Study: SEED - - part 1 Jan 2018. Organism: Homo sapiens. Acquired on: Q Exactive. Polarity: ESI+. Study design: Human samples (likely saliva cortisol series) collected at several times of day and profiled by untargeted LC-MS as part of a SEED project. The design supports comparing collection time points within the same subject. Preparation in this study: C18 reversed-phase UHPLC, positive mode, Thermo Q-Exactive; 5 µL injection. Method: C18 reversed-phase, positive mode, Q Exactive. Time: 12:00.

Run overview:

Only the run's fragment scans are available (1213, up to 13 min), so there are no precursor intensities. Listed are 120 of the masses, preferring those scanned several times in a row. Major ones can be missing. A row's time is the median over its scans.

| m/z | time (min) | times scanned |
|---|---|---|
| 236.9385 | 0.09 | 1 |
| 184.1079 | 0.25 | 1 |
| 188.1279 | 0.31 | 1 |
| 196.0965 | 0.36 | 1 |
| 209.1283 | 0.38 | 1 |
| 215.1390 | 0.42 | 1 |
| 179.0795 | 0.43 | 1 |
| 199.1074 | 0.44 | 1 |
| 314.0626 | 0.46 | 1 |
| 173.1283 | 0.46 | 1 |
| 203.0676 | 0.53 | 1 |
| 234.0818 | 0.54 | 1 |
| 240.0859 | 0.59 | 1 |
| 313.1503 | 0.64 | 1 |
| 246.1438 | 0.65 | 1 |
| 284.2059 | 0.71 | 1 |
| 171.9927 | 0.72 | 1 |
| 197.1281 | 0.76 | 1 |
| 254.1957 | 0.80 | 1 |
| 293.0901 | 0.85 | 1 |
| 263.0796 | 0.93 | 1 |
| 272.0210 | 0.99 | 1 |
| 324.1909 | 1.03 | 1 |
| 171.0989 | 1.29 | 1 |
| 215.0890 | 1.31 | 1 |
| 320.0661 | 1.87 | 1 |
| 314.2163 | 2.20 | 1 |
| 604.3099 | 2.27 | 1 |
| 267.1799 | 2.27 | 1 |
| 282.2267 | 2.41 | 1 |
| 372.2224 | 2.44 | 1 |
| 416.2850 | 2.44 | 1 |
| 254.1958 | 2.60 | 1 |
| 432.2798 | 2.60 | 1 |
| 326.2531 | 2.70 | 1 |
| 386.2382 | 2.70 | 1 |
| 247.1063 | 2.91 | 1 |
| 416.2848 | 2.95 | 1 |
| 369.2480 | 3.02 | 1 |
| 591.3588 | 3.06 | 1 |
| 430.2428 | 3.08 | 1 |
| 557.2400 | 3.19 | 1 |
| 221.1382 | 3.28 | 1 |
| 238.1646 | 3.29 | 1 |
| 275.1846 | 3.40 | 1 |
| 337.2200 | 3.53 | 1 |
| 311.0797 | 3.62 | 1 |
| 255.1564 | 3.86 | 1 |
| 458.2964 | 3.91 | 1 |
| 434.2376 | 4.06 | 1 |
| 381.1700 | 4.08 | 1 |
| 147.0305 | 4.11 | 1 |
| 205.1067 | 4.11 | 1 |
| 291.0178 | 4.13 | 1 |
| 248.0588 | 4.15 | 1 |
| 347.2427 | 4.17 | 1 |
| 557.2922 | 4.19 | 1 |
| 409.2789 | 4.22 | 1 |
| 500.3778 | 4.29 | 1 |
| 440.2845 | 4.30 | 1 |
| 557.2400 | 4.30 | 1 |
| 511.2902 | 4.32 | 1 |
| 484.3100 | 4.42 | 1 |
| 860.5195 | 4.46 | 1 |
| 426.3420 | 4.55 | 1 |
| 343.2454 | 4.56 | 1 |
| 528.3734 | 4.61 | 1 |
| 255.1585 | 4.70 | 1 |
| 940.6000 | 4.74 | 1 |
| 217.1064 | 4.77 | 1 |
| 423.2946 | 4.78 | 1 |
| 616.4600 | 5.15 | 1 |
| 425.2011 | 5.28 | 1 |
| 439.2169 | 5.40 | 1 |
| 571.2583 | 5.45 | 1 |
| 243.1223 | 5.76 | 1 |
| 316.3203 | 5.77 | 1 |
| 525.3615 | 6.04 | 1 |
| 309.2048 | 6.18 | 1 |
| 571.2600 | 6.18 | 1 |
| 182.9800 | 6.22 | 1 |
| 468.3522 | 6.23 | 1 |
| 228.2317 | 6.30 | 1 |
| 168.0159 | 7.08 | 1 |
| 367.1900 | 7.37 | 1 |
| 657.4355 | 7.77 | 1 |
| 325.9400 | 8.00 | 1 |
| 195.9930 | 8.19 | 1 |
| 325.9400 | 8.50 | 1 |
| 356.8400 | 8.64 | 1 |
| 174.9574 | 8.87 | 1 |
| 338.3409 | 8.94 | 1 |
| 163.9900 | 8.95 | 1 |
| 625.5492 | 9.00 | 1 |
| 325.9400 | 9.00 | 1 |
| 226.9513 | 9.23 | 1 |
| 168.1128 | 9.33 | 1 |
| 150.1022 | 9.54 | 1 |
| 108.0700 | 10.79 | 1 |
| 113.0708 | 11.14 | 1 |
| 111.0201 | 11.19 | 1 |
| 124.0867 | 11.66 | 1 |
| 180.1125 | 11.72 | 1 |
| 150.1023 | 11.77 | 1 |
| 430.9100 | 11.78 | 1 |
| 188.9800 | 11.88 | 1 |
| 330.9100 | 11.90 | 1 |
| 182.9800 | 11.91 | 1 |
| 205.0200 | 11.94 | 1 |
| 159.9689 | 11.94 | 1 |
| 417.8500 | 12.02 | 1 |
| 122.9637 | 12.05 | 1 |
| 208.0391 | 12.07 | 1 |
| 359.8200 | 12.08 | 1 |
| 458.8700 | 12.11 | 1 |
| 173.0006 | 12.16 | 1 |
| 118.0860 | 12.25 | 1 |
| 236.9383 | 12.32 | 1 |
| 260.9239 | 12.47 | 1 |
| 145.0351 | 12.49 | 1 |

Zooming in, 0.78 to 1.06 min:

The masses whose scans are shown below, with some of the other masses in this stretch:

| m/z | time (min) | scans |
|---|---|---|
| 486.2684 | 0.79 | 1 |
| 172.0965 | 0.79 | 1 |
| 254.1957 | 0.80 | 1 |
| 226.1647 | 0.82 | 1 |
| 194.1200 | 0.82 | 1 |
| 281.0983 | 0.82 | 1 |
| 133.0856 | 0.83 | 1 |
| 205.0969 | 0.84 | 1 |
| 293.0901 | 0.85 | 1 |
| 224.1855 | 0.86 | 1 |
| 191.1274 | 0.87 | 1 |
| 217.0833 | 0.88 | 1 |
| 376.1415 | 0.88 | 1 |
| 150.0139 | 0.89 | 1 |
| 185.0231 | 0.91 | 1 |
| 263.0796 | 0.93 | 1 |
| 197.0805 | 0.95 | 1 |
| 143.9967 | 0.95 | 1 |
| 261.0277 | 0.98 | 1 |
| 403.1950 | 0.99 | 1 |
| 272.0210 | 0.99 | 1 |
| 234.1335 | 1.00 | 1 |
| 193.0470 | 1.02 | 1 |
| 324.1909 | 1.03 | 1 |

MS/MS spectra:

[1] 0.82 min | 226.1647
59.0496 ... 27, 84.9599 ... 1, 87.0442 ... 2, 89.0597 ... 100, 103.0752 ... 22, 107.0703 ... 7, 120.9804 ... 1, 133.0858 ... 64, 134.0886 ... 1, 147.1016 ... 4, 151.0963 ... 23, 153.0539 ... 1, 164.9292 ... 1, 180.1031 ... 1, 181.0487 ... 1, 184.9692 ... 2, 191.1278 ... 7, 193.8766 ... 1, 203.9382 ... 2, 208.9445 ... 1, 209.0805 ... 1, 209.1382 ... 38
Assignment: Ion C9H24NO5+, likely [M+NH4]+ of C9H20O5; structure open. Confidence 1.00. Class: Organooxygen compounds.
Peaks: 209.1382: C9H21O5+ (NH3 lost); 191.1278: C9H19O4+ (H2O + NH3 lost); 151.0963: C6H15O4+ (C3H9NO lost); 147.1016: C7H15O3+; 133.0858: C6H13O3+; 107.0703: C4H11O3+; 103.0752: C5H11O2+; 89.0597: C4H9O2+; 59.0496: C3H7O+
Structure candidates for C9H20O5 [M+NH4]+, most likely first: COCCOCCOCCOCCO, p=45%; 3-[2-[2-(2-hydroxyethoxy)ethoxy]ethoxy]propan-1-ol, OCCCOCCOCCOCCO (in silico), p=5%; 1-[2-[2-(2-hydroxyethoxy)ethoxy]ethoxy]propan-2-ol, CC(O)COCCOCCOCCO (in silico), p=3%; not listed, p=47%

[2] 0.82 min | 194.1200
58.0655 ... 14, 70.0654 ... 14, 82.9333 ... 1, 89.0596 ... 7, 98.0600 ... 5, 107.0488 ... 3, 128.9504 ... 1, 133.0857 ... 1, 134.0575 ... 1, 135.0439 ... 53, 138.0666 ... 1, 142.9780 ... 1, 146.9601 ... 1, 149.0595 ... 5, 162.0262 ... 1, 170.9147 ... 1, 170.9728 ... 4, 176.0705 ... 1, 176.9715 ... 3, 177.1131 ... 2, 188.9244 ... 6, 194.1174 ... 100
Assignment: Ion C11H16NO2+, likely [M+H]+ of C11H15NO2; structure open. Confidence 0.80.
Peaks: 194.1174: C11H16NO2+ precursor; 149.0595: C9H9O2+ (C2H7N lost); 135.0439: C8H7O2+ (C3H9N lost); 107.0488: C7H7O+ (C4H9NO lost); 98.0600: C5H8NO+ (C6H8O lost); 70.0654: C4H8N+; 58.0655: C3H8N+
Structure candidates for C11H15NO2 [M+H]+, most likely first: Butyl 4-aminobenzoate, CCCCOC(=O)c1ccc(N)cc1, p=20%; pentyl pyridine-4-carboxylate, CCCCCOC(=O)c1ccncc1, p=4%; not listed, p=76%

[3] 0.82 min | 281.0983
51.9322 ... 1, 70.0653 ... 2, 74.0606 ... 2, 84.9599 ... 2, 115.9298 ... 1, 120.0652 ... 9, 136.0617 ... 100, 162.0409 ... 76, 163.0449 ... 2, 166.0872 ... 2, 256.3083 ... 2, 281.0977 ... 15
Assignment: Tentatively 3-hydroxy-2-(7H-purin-6-ylcarbamoylamino)butanoic acid, CC(O)C(NC(=O)Nc1ncnc2nc[nH]c12)C(=O)O (C10H12N6O4, [M+H]+). Confidence 0.66.
Peaks: 281.0977: C10H13N6O4+ precursor; 162.0409: C6H4N5O+; 136.0617: C5H6N5+; 120.0652: C4H10NO3+
Structure candidates for C10H12N6O4 [M+H]+, most likely first: 3-hydroxy-2-(7H-purin-6-ylcarbamoylamino)butanoic acid, CC(O)C(NC(=O)Nc1ncnc2nc[nH]c12)C(=O)O, p=66%; not listed, p=34%

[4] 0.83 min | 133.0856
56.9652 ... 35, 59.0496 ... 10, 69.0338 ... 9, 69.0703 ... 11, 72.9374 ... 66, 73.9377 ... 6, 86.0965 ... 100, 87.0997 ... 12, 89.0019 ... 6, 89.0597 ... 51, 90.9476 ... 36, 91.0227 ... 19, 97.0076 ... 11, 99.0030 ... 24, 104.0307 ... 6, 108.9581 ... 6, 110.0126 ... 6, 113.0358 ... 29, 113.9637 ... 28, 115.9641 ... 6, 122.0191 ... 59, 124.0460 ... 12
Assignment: Mass differences fit CH2O2 + H2O to 69.0703. Low-mass fragments fit 89.0597 C4H9O2+, 69.0703 C5H9+, 59.0496 C3H7O+. Often a marker: 89.0597 (polyethylene glycol unit); isomers are possible. Formula: undetermined. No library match.

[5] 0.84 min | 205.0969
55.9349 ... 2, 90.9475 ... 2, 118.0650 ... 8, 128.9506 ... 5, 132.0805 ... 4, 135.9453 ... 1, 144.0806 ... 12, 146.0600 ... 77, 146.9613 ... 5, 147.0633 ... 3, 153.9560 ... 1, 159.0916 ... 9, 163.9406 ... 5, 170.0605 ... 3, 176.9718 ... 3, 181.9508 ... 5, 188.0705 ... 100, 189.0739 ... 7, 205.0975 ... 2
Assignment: [M+H]+ of Tryptophan (C11H12N2O2); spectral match. NC(Cc1c[nH]c2ccccc12)C(=O)O Ambiguous: O=C(O)CNCc1c[nH]c2ccccc12 fits too. Compound class: Organoheterocyclic compounds / Indoles and derivatives.
Peaks: 205.0975: C11H13N2O2+ precursor; 188.0705: C11H10NO2+ (NH3 lost); 170.0605: C11H8NO+ (H2O + NH3 lost); 159.0916: C10H11N2+ (CH2O2 lost); 146.0600: C9H8NO+ (C2H5NO lost); 144.0806: C10H10N+ (CH3NO2 lost); 132.0805: C9H10N+ (C2H3NO2 lost); 118.0650: C8H8N+ (C3H5NO2 lost)

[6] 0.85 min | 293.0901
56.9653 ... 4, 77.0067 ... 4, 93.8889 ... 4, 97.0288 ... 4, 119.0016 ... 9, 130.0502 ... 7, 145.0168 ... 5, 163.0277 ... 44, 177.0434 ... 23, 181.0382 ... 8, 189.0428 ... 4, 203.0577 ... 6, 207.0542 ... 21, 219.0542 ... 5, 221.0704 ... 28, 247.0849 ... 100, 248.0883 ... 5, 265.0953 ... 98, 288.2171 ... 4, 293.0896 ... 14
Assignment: Mass differences fit CO to 265.0953, CH2O2 to 247.0849. Low-mass fragments fit 130.0502 C5H8NO3+. Formula: undetermined. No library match.

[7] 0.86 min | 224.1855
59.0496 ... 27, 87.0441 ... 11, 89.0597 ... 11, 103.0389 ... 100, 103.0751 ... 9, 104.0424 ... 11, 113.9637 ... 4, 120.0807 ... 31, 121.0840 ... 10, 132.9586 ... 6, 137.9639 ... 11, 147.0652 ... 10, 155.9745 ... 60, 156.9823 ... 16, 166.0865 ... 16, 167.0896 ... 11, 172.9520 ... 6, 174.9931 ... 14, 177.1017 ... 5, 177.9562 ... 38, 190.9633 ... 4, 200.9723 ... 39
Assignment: Tentative composition C10H26NO4+. The call may need more than this one scan. Much of the strong signal is not assigned to this ion.

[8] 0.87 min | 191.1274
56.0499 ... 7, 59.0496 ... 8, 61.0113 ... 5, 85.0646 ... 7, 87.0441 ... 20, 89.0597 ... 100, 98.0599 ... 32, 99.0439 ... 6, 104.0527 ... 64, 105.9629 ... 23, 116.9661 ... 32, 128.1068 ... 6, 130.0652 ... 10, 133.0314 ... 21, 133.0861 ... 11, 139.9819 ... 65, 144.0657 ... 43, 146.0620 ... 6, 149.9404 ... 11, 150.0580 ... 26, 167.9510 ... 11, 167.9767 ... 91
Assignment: Tentative composition C9H19O4+. A better scan would help confirm this. Much of the strong signal is not assigned to this ion.

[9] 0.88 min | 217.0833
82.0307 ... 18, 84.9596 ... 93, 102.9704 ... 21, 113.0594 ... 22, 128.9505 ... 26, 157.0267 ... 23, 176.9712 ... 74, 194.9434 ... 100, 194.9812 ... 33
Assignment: Tentative composition C8H18KO4+. This ion alone may not settle the call. Much of the strong signal is not assigned to this ion.

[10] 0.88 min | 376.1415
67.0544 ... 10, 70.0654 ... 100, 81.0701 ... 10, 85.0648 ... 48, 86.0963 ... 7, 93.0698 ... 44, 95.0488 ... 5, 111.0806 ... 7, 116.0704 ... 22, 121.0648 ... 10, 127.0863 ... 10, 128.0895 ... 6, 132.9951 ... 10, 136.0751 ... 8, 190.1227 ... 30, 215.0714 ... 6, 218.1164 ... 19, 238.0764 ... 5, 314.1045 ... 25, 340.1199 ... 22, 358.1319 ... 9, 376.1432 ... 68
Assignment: Ion C19H23ClN3O3+, likely [M+H]+ of C19H22ClN3O3; structure open. Confidence 0.86.
Peaks: 376.1432: C19H23ClN3O3+ precursor; 358.1319: C19H21ClN3O2+ (H2O lost); 340.1199: C19H19ClN3O+ (2 H2O lost); 314.1045: C17H17ClN3O+ (C2H6O2 lost); 218.1164: C13H16NO2+; 190.1227: C12H16NO+; 136.0751: C8H10NO+; 127.0863: C6H11N2O+; 121.0648: C8H9O+; 116.0704: C5H10NO2+; 111.0806: C7H11O+; 95.0488: C6H7O+; 93.0698: C7H9+; 86.0963: C5H12N+; 85.0648: C5H9O+; 81.0701: C6H9+; 70.0654: C4H8N+; 67.0544: C5H7+

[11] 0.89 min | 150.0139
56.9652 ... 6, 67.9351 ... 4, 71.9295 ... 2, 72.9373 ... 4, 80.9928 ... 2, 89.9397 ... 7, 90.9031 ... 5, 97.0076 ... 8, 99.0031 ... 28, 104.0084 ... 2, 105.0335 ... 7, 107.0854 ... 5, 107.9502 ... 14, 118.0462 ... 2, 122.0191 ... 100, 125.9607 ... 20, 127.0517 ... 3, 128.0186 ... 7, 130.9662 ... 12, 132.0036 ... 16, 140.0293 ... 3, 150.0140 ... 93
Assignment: Mass differences fit H2O to 132.0036, CO to 122.0191. Formula: undetermined. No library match.

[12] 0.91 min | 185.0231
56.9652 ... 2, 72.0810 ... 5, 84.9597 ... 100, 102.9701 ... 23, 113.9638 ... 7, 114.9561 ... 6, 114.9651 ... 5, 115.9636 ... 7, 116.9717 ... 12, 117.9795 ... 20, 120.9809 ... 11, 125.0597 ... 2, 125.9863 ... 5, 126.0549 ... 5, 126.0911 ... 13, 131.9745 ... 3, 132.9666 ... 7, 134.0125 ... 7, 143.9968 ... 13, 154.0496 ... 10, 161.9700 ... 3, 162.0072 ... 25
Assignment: Reads as inorganic or metal-containing ion. Confidence 0.80.

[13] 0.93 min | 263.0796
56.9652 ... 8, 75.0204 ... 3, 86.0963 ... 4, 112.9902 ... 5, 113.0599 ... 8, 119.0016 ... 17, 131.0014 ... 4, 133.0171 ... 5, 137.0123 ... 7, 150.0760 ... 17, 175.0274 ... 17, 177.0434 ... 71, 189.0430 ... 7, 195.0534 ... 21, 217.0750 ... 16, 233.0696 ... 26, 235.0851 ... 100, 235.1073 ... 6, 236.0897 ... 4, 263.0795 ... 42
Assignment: Reads as metal adduct ion. Confidence 0.70.

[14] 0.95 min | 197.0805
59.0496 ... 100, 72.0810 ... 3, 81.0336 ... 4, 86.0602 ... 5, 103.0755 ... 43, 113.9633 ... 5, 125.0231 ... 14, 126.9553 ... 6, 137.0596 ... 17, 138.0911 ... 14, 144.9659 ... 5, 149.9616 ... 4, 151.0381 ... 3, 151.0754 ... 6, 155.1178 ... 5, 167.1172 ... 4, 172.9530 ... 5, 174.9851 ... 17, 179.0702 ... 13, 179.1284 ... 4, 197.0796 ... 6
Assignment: Tentative composition C10H13O4+. Confidence 0.82.
Peaks: 197.0796: C10H13O4+ precursor; 179.0702: C10H11O3+ (H2O lost); 151.0754: C9H11O2+ (CH2O2 lost); 137.0596: C8H9O2+ (C2H4O2 lost); 125.0231: C6H5O3+ (C4H8O lost); 59.0496: C3H7O+

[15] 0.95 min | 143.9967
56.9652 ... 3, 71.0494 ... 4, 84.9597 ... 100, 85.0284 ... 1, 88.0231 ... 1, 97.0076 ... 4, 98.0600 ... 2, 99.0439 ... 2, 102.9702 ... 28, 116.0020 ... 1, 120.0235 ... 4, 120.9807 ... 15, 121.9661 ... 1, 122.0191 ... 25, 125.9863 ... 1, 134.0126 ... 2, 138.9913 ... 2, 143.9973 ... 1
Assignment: Reads as inorganic or metal-containing ion. Confidence 0.80.

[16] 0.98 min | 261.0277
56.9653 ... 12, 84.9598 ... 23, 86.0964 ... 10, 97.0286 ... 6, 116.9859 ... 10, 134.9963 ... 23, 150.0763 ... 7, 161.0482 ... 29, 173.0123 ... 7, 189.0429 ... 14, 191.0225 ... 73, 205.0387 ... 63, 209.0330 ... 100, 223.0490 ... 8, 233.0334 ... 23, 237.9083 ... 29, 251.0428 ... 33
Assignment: Likely calcium adduct ion: CaC8H13O7+. Confidence 0.77.

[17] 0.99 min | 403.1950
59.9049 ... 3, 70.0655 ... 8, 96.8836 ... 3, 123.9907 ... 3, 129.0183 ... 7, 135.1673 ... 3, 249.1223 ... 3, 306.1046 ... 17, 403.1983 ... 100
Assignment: Low-mass fragments fit 129.0183 C5H5O4+, 70.0655 C4H8N+. Often a marker: 70.0655 (proline immonium); isomers are possible. Formula: undetermined. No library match.

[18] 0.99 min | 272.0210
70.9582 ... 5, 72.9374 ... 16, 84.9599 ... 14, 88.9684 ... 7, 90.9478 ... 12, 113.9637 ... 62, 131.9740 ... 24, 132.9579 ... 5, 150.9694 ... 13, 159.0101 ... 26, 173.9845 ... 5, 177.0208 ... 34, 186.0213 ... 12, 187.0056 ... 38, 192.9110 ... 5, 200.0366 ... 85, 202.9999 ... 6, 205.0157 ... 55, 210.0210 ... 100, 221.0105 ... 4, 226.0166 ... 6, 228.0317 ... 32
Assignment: Mass differences fit CO2 to 228.0317, C3H2O3 to 186.0213. Formula: undetermined. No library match.

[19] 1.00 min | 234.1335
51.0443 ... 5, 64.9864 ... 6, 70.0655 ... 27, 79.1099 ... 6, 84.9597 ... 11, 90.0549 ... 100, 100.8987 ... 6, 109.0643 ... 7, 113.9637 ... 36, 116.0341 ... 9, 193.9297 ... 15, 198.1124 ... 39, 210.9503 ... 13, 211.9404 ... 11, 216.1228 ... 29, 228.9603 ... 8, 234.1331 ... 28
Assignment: Ion C10H20NO5+, likely [M+H]+ of C10H19NO5; structure open. Confidence 0.95.
Peaks: 234.1331: C10H20NO5+ precursor; 216.1228: C10H18NO4+ (H2O lost); 198.1124: C10H16NO3+ (2 H2O lost); 116.0341: C4H6NO3+; 109.0643: C7H9O+; 90.0549: C3H8NO2+; 70.0655: C4H8N+
Structure candidates for C10H19NO5 [M+H]+, most likely first: CC(O)C(C)(C)C(O)C(=O)NCCC(=O)O, p=33%; not listed, p=67%

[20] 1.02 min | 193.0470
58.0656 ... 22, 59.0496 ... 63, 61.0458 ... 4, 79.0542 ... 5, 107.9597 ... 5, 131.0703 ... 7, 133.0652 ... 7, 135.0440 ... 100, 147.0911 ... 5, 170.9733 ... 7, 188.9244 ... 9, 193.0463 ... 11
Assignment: Ion C8H10NaO4+, likely [M+Na]+ of C8H10O4; structure open. This ion alone may not settle the call. Confidence 0.80.
Peaks: 193.0463: C8H10NaO4+ precursor; 135.0440: C8H7O2+; 79.0542: C6H7+; 59.0496: C3H7O+

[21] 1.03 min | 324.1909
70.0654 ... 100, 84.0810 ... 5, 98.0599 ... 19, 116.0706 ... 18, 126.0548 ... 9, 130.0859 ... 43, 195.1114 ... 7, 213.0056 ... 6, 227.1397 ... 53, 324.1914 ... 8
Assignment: Level 3: related to the [M+H]+ ion of prolylprolyllysine, NCCCCC(NC(=O)C1CCCN1C(=O)C1CCCN1)C(=O)O, with -H3N (-17.0265 Da). That gives C16H26N3O4+. Treat the relationship as a lead only.
Peaks: 324.1914: C16H26N3O4+ precursor; 227.1397: C11H19N2O3+ (C5H7NO lost); 130.0859: C6H12NO2+; 126.0548: C6H8NO2+; 116.0706: C5H10NO2+; 98.0599: C5H8NO+; 84.0810: C5H10N+; 70.0654: C4H8N+

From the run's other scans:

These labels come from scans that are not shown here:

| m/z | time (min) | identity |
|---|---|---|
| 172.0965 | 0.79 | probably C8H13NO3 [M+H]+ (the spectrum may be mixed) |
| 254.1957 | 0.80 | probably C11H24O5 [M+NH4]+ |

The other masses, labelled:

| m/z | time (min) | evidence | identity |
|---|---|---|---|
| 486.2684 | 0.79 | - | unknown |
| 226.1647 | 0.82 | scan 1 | probably C9H20O5 [M+NH4]+ |
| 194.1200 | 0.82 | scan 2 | probably C11H15NO2 [M+H]+ |
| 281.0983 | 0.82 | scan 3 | tentatively 3-hydroxy-2-(7H-purin-6-ylcarbamoylamino)butanoic acid, C10H12N6O4 [M+H]+ |
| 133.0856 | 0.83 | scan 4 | unknown |
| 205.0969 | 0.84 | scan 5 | putatively Tryptophan or an isomer, C11H12N2O2 [M+H]+ |
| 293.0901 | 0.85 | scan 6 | unknown |
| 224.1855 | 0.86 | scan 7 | tentatively C10H26NO4+ (the spectrum may be mixed) |
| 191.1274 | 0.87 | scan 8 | tentatively C9H19O4+ (the spectrum may be mixed) |
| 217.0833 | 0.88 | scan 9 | tentatively C8H18KO4+ (the spectrum may be mixed) |
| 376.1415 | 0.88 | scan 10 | probably C19H22ClN3O3 [M+H]+ |
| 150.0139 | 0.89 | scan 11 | unknown |
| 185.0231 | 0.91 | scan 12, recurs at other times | probably an inorganic or metal-containing ion (perhaps background, or a peak's tail) |
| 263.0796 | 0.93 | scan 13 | probably a metal adduct ion |
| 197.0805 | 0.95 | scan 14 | tentatively C10H13O4+ |
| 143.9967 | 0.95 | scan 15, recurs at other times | probably an inorganic or metal-containing ion (perhaps background, or a peak's tail) |
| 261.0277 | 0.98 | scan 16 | probably a calcium adduct ion |
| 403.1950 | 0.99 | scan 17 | unknown |
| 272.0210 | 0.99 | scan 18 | unknown |
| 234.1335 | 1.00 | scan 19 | probably C10H19NO5 [M+H]+ |
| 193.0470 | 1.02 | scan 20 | probably C8H10O4 [M+Na]+ |
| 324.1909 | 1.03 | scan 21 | C16H26N3O4+ |